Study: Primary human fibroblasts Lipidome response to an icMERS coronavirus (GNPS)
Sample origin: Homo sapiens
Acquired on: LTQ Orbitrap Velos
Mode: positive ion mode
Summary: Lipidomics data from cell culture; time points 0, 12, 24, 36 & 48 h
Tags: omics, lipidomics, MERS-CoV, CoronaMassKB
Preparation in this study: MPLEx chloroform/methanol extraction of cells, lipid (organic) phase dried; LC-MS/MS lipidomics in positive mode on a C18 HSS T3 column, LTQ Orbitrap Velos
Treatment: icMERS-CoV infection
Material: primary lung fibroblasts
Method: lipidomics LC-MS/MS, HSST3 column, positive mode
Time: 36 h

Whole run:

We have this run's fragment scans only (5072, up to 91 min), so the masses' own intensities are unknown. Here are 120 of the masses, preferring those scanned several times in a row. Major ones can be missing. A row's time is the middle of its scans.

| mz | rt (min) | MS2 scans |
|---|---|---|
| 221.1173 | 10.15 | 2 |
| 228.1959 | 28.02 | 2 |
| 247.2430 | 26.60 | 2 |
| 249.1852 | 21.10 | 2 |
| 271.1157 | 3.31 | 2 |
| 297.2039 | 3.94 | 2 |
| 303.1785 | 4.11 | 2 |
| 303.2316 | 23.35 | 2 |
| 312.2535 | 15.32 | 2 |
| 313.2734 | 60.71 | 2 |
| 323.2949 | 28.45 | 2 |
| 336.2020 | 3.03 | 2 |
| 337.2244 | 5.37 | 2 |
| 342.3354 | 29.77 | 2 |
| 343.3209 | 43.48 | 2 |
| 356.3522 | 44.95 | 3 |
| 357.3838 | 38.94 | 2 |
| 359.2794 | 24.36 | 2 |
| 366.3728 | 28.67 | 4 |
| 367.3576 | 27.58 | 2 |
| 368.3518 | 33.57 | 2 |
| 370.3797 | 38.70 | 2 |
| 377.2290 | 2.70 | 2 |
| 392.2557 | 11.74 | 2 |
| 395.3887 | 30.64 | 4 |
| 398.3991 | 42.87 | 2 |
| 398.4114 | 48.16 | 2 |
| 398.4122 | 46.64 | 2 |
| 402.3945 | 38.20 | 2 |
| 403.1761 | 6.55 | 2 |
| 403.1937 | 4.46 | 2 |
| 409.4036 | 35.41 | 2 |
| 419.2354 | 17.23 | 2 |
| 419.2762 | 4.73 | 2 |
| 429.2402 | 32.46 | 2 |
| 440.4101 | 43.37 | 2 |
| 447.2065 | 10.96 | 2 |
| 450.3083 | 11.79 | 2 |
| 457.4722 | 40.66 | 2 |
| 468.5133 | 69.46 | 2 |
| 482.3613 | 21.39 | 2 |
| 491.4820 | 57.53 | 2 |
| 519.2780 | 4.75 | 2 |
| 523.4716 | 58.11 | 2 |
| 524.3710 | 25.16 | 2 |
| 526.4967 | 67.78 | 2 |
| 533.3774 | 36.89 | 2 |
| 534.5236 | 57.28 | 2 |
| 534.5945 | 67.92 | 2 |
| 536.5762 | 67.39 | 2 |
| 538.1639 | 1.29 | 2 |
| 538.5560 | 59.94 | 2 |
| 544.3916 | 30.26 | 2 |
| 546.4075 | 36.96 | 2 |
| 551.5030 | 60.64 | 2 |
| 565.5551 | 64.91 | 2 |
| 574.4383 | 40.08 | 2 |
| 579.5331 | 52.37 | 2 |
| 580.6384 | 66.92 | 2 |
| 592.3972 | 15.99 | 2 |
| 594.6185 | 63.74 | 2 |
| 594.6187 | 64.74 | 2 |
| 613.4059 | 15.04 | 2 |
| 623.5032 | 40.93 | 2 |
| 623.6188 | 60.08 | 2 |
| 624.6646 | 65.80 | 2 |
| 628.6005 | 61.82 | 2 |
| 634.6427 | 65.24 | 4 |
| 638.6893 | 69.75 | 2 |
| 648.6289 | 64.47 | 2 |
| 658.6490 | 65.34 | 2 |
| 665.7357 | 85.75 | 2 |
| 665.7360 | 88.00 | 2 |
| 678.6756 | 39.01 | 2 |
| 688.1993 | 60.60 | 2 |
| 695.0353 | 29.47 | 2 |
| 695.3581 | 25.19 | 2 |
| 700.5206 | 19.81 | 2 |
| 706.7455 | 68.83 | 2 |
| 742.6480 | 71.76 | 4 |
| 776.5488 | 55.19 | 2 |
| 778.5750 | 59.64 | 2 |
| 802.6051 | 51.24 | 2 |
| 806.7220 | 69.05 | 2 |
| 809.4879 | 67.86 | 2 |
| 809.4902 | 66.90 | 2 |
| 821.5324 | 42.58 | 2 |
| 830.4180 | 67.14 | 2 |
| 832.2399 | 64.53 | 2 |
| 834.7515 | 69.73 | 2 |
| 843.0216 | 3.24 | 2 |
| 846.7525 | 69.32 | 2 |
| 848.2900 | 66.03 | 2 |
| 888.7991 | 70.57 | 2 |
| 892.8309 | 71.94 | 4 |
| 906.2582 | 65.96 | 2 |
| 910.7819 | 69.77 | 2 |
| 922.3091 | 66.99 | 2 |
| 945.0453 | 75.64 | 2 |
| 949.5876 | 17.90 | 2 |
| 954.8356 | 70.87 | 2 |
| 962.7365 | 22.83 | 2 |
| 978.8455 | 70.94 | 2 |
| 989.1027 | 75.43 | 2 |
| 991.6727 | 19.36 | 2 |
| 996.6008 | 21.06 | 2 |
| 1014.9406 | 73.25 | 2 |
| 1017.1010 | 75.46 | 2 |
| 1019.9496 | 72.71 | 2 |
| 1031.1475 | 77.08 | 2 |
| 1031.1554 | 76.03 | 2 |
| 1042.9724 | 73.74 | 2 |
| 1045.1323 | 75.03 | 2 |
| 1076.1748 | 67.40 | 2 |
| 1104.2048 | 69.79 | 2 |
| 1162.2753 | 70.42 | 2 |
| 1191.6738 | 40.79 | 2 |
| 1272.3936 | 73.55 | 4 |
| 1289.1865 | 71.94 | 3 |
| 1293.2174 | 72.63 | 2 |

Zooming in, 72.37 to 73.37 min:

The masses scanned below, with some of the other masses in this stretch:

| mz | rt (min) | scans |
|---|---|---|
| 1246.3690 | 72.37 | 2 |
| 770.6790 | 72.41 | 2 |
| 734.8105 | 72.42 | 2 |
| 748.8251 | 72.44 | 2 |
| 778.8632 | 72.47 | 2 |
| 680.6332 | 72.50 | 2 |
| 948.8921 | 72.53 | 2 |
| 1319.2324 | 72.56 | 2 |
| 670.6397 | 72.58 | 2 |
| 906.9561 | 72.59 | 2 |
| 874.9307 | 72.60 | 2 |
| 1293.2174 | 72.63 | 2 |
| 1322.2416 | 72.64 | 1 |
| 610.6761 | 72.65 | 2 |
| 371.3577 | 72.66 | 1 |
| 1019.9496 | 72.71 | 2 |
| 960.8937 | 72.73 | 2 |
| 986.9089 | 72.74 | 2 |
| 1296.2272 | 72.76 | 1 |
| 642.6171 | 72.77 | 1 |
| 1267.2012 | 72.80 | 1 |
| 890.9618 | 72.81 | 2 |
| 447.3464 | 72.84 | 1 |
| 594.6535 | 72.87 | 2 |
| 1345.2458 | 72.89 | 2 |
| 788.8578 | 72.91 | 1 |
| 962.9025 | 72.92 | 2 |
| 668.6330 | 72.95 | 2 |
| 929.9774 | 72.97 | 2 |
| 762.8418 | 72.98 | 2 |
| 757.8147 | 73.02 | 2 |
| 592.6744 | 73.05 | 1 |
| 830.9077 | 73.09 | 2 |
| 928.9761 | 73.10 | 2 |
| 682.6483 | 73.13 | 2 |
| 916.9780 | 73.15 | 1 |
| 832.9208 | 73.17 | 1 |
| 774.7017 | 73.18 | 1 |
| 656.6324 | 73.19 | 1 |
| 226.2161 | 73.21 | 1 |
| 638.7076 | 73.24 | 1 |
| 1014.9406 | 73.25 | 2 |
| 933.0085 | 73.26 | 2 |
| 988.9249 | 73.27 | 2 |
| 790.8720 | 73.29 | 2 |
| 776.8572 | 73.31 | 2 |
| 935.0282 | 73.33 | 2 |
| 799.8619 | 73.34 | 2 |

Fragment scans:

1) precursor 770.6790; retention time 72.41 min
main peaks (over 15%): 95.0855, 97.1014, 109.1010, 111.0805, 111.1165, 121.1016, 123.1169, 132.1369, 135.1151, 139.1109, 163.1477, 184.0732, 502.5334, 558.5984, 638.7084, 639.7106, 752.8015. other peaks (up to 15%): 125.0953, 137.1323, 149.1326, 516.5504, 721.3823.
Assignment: By mass alone: 163.1477 C12H19+, 149.1326 C11H17+, 137.1323 C10H17+, 123.1169 C9H15+, 121.1016 C9H13+, 111.1165 C8H15+, 109.1010 C8H13+, 97.1014 C7H13+, 95.0855 C7H11+.

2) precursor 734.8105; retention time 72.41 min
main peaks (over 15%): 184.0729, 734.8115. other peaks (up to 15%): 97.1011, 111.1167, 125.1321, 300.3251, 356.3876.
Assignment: By mass alone: 111.1167 C8H15+, 97.1011 C7H13+.

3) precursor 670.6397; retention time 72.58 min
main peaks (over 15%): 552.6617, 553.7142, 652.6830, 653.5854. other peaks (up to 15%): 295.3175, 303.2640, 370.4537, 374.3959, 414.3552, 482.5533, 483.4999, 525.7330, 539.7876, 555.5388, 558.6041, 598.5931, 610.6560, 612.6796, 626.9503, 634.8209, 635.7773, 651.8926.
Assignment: Reads as inorganic or metal-containing ion. This scan alone may not settle the call. Confidence 0.70.

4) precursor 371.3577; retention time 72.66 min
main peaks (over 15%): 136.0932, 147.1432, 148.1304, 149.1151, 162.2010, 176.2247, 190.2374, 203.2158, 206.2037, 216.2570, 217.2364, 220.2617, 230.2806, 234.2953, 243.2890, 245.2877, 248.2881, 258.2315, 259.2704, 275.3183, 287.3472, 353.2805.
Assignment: Best ion formula, uncertain: C27H45+. What was isolated is the M+2 isotope of that ion.

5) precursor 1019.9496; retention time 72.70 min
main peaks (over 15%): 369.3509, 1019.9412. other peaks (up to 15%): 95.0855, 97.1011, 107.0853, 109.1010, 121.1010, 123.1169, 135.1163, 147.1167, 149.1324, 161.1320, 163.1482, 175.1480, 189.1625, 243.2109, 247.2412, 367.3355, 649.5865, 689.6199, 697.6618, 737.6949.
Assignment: By mass alone: 163.1482 C12H19+, 161.1320 C12H17+, 149.1324 C11H17+, 147.1167 C11H15+, 135.1163 C10H15+, 123.1169 C9H15+, 121.1010 C9H13+, 109.1010 C8H13+, 107.0853 C8H11+, 97.1011 C7H13+, 95.0855 C7H11+.

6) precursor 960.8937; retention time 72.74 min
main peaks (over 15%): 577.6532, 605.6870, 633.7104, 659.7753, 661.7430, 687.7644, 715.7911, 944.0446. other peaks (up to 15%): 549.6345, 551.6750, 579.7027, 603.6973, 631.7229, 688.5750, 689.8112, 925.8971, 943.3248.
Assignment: Best ion formula, uncertain: C61H118NO6+. Confidence 0.69.
Fragment ions: 549.6345: C39H81+

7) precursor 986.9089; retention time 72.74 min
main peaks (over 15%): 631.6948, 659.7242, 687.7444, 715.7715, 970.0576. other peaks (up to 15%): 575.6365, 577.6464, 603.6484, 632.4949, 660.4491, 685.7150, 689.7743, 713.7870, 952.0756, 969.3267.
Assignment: Best ion formula, uncertain: C63H120NO6+.

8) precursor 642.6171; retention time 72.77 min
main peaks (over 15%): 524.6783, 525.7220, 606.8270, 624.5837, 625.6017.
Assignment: [M+NH4]+ of C43H76O2; a weak lead is Cholesteryl palmitate, CCCCCCCCCCCCCCCC(=O)OC1CCC2(C)C(=CCC3C2CCC2(C)C(C(C)CCCC(C)C)CCC32)C1 or something close to it.

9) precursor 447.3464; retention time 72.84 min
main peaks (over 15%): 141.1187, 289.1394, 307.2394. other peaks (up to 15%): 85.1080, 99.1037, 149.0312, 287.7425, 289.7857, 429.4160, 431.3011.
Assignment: Best ion formula, uncertain: C28H47O4+. This scan alone may not settle the call. Some main peaks are unassigned, so the spectrum may be mixed.

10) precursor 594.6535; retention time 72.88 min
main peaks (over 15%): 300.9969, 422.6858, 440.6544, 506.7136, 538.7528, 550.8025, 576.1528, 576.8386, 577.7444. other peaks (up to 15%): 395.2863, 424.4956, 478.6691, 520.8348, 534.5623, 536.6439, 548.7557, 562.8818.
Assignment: Composition C40H84NO+; not identified further. This scan alone may not settle the call.

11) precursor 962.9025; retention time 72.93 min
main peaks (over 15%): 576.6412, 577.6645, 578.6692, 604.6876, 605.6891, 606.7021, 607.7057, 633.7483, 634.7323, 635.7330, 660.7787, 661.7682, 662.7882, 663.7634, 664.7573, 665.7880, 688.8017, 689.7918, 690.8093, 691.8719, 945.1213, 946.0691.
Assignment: Best ion formula, uncertain: C61H118NO6+. What was isolated is the M+2 isotope of that ion.

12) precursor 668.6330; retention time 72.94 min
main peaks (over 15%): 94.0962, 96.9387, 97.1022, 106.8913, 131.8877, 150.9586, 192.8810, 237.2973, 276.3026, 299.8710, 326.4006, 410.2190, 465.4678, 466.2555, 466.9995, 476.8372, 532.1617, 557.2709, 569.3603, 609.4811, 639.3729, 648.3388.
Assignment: Best ion formula, uncertain: C45H82NO2+. This scan alone may not settle the call.

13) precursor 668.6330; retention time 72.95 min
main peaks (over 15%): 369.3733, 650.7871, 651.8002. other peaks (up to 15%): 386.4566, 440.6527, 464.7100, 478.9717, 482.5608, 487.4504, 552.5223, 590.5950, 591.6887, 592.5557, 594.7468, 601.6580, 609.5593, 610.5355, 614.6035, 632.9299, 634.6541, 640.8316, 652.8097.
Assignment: Best ion formula, uncertain: C45H82NO2+.

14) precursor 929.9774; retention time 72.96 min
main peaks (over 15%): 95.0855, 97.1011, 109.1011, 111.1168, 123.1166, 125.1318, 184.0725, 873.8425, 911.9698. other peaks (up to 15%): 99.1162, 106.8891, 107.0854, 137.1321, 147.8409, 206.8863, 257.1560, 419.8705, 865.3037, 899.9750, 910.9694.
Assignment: Mass differences fit H2O to 911.9698. By mass alone: 137.1321 C10H17+, 125.1318 C9H17+, 123.1166 C9H15+, 111.1168 C8H15+, 109.1011 C8H13+, 107.0854 C8H11+, 99.1162 C7H15+, 97.1011 C7H13+, 95.0855 C7H11+.

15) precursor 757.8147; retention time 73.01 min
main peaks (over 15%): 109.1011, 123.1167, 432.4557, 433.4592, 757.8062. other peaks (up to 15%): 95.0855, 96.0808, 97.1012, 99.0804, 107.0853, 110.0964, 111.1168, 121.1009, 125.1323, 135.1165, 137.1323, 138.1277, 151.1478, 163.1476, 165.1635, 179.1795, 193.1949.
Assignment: By mass alone: 165.1635 C12H21+, 163.1476 C12H19+, 151.1478 C11H19+, 138.1277 C9H16N+, 137.1323 C10H17+, 135.1165 C10H15+, 125.1323 C9H17+, 123.1167 C9H15+, 121.1009 C9H13+, 111.1168 C8H15+, 110.0964 C7H12N+, 109.1011 C8H13+, 107.0853 C8H11+, 97.1012 C7H13+, 96.0808 C6H10N+, 95.0855 C7H11+.

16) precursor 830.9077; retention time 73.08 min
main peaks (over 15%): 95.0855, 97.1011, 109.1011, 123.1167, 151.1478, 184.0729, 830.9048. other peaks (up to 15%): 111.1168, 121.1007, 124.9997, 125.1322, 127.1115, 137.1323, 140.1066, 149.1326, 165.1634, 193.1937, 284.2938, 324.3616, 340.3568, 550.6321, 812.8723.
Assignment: By mass alone: 165.1634 C12H21+, 151.1478 C11H19+, 137.1323 C10H17+, 125.1322 C9H17+, 123.1167 C9H15+, 111.1168 C8H15+, 109.1011 C8H13+, 97.1011 C7H13+, 95.0855 C7H11+.

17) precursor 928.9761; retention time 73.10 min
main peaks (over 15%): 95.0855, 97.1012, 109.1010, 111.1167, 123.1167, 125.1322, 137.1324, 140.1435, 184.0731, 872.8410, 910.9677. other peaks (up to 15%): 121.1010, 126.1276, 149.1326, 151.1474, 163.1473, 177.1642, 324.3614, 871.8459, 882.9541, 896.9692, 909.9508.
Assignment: Mass differences fit H2O to 910.9677. By mass alone: 163.1473 C12H19+, 151.1474 C11H19+, 149.1326 C11H17+, 140.1435 C9H18N+, 137.1324 C10H17+, 126.1276 C8H16N+, 125.1322 C9H17+, 123.1167 C9H15+, 121.1010 C9H13+, 111.1167 C8H15+, 109.1010 C8H13+, 97.1012 C7H13+, 95.0855 C7H11+.

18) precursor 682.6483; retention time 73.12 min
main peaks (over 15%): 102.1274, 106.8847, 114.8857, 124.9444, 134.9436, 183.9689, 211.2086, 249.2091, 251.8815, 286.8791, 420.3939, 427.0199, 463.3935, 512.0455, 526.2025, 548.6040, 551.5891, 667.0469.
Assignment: Best ion formula, uncertain: C46H84NO2+. This scan alone may not settle the call.

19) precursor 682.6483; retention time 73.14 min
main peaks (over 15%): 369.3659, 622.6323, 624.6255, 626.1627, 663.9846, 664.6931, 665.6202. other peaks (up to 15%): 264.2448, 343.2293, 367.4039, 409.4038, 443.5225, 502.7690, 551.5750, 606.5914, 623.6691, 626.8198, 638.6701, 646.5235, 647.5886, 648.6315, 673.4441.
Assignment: Best ion formula, uncertain: C46H84NO2+.

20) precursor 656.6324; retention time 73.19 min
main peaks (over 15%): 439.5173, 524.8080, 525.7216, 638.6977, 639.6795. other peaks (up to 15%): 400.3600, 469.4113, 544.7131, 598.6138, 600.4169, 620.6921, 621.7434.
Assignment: Best ion formula, uncertain: C44H82NO2+. This scan alone may not settle the call.

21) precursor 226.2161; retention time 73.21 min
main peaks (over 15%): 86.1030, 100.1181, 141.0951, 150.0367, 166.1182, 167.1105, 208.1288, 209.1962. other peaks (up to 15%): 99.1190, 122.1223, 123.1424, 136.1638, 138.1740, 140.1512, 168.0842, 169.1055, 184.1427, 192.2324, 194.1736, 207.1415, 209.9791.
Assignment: Best ion formula, uncertain: C14H28NO+. This scan alone may not settle the call. Some main peaks are unassigned, so the spectrum may be mixed.

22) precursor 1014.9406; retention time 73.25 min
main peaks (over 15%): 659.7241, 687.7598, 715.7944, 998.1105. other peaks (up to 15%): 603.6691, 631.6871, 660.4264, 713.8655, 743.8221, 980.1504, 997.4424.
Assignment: Best ion formula, uncertain: C65H124NO6+. This scan alone may not settle the call. Confidence 0.77.

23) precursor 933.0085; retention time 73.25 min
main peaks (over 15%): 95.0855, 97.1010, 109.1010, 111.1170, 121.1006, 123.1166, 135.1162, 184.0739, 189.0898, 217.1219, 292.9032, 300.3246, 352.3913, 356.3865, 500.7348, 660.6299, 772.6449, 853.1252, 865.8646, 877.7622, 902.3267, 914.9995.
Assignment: Mass differences fit H2O to 914.9995. By mass alone: 135.1162 C10H15+, 123.1166 C9H15+, 121.1006 C9H13+, 111.1170 C8H15+, 109.1010 C8H13+, 97.1010 C7H13+, 95.0855 C7H11+.

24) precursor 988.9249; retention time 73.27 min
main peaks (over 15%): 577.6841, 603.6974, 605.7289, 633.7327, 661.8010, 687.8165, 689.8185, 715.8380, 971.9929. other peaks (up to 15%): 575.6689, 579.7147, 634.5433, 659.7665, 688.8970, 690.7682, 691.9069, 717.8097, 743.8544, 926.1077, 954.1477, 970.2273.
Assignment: Composition C63H122NO6+; not identified further.

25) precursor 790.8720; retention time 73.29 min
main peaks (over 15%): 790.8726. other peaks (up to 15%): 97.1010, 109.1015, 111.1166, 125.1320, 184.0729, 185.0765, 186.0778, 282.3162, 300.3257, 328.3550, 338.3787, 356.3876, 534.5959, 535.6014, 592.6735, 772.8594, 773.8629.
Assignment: Mass differences fit H2O to 772.8594. By mass alone: 125.1320 C9H17+, 111.1166 C8H15+, 109.1015 C8H13+, 97.1010 C7H13+.

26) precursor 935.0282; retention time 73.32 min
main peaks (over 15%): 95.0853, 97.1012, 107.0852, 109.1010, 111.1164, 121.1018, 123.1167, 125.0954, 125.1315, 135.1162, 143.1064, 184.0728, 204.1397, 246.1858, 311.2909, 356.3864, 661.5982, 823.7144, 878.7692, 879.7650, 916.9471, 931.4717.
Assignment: By mass alone: 135.1162 C10H15+, 125.1315 C9H17+, 123.1167 C9H15+, 121.1018 C9H13+, 111.1164 C8H15+, 109.1010 C8H13+, 107.0852 C8H11+, 97.1012 C7H13+, 95.0853 C7H11+.

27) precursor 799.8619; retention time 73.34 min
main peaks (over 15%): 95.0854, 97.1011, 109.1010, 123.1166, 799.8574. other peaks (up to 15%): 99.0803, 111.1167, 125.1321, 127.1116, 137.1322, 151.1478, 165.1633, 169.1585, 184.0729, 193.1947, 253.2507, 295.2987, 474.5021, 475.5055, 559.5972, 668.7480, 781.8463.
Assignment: By mass alone: 165.1633 C12H21+, 151.1478 C11H19+, 137.1322 C10H17+, 125.1321 C9H17+, 123.1166 C9H15+, 111.1167 C8H15+, 109.1010 C8H13+, 97.1011 C7H13+, 95.0854 C7H11+.

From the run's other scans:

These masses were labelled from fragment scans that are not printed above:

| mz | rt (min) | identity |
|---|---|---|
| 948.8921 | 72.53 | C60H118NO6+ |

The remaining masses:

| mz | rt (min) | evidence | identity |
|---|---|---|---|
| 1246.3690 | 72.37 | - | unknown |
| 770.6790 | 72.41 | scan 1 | unknown |
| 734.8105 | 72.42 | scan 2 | unknown |
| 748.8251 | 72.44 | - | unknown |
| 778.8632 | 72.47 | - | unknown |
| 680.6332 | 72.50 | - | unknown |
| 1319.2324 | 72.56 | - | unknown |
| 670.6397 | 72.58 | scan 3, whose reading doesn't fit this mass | unknown |
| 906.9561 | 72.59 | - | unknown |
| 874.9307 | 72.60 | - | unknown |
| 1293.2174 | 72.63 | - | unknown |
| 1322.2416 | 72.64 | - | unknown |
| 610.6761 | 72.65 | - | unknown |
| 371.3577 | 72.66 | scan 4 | perhaps an isotope peak of C27H45+ |
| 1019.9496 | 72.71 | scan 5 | unknown |
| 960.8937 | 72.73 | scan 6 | tentatively C61H118NO6+ |
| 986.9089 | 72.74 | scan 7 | tentatively C63H120NO6+ |
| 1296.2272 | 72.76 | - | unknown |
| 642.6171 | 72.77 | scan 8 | tentatively Cholesteryl palmitate or an isomer, C43H76O2 [M+NH4]+ |
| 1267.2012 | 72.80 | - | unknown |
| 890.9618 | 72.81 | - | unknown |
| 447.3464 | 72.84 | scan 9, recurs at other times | tentatively C28H47O4+ (the spectrum may be mixed) (perhaps background, or a peak's tail) |
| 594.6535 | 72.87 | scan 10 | probably C40H84NO+ |
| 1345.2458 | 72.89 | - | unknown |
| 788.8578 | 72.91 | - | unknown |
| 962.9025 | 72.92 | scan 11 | perhaps an isotope peak of C61H118NO6+ |
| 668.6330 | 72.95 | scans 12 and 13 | tentatively C45H82NO2+ |
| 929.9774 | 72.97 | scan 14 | unknown |
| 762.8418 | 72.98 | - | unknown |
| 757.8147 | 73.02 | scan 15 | unknown |
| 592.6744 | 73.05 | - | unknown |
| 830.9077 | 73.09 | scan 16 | unknown |
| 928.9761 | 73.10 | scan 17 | unknown |
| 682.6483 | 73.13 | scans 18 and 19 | tentatively C46H84NO2+ |
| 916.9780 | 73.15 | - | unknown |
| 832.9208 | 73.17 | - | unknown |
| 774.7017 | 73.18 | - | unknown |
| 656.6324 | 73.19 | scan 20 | tentatively C44H82NO2+ |
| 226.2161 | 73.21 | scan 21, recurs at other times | tentatively C14H28NO+ (the spectrum may be mixed) (perhaps background, or a peak's tail) |
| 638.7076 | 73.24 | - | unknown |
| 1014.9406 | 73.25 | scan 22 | tentatively C65H124NO6+ |
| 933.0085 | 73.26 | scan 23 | unknown |
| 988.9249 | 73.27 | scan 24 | probably C63H122NO6+ |
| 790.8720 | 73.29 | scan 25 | unknown |
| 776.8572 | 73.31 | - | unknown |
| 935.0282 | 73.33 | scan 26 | unknown |
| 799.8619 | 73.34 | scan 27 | unknown |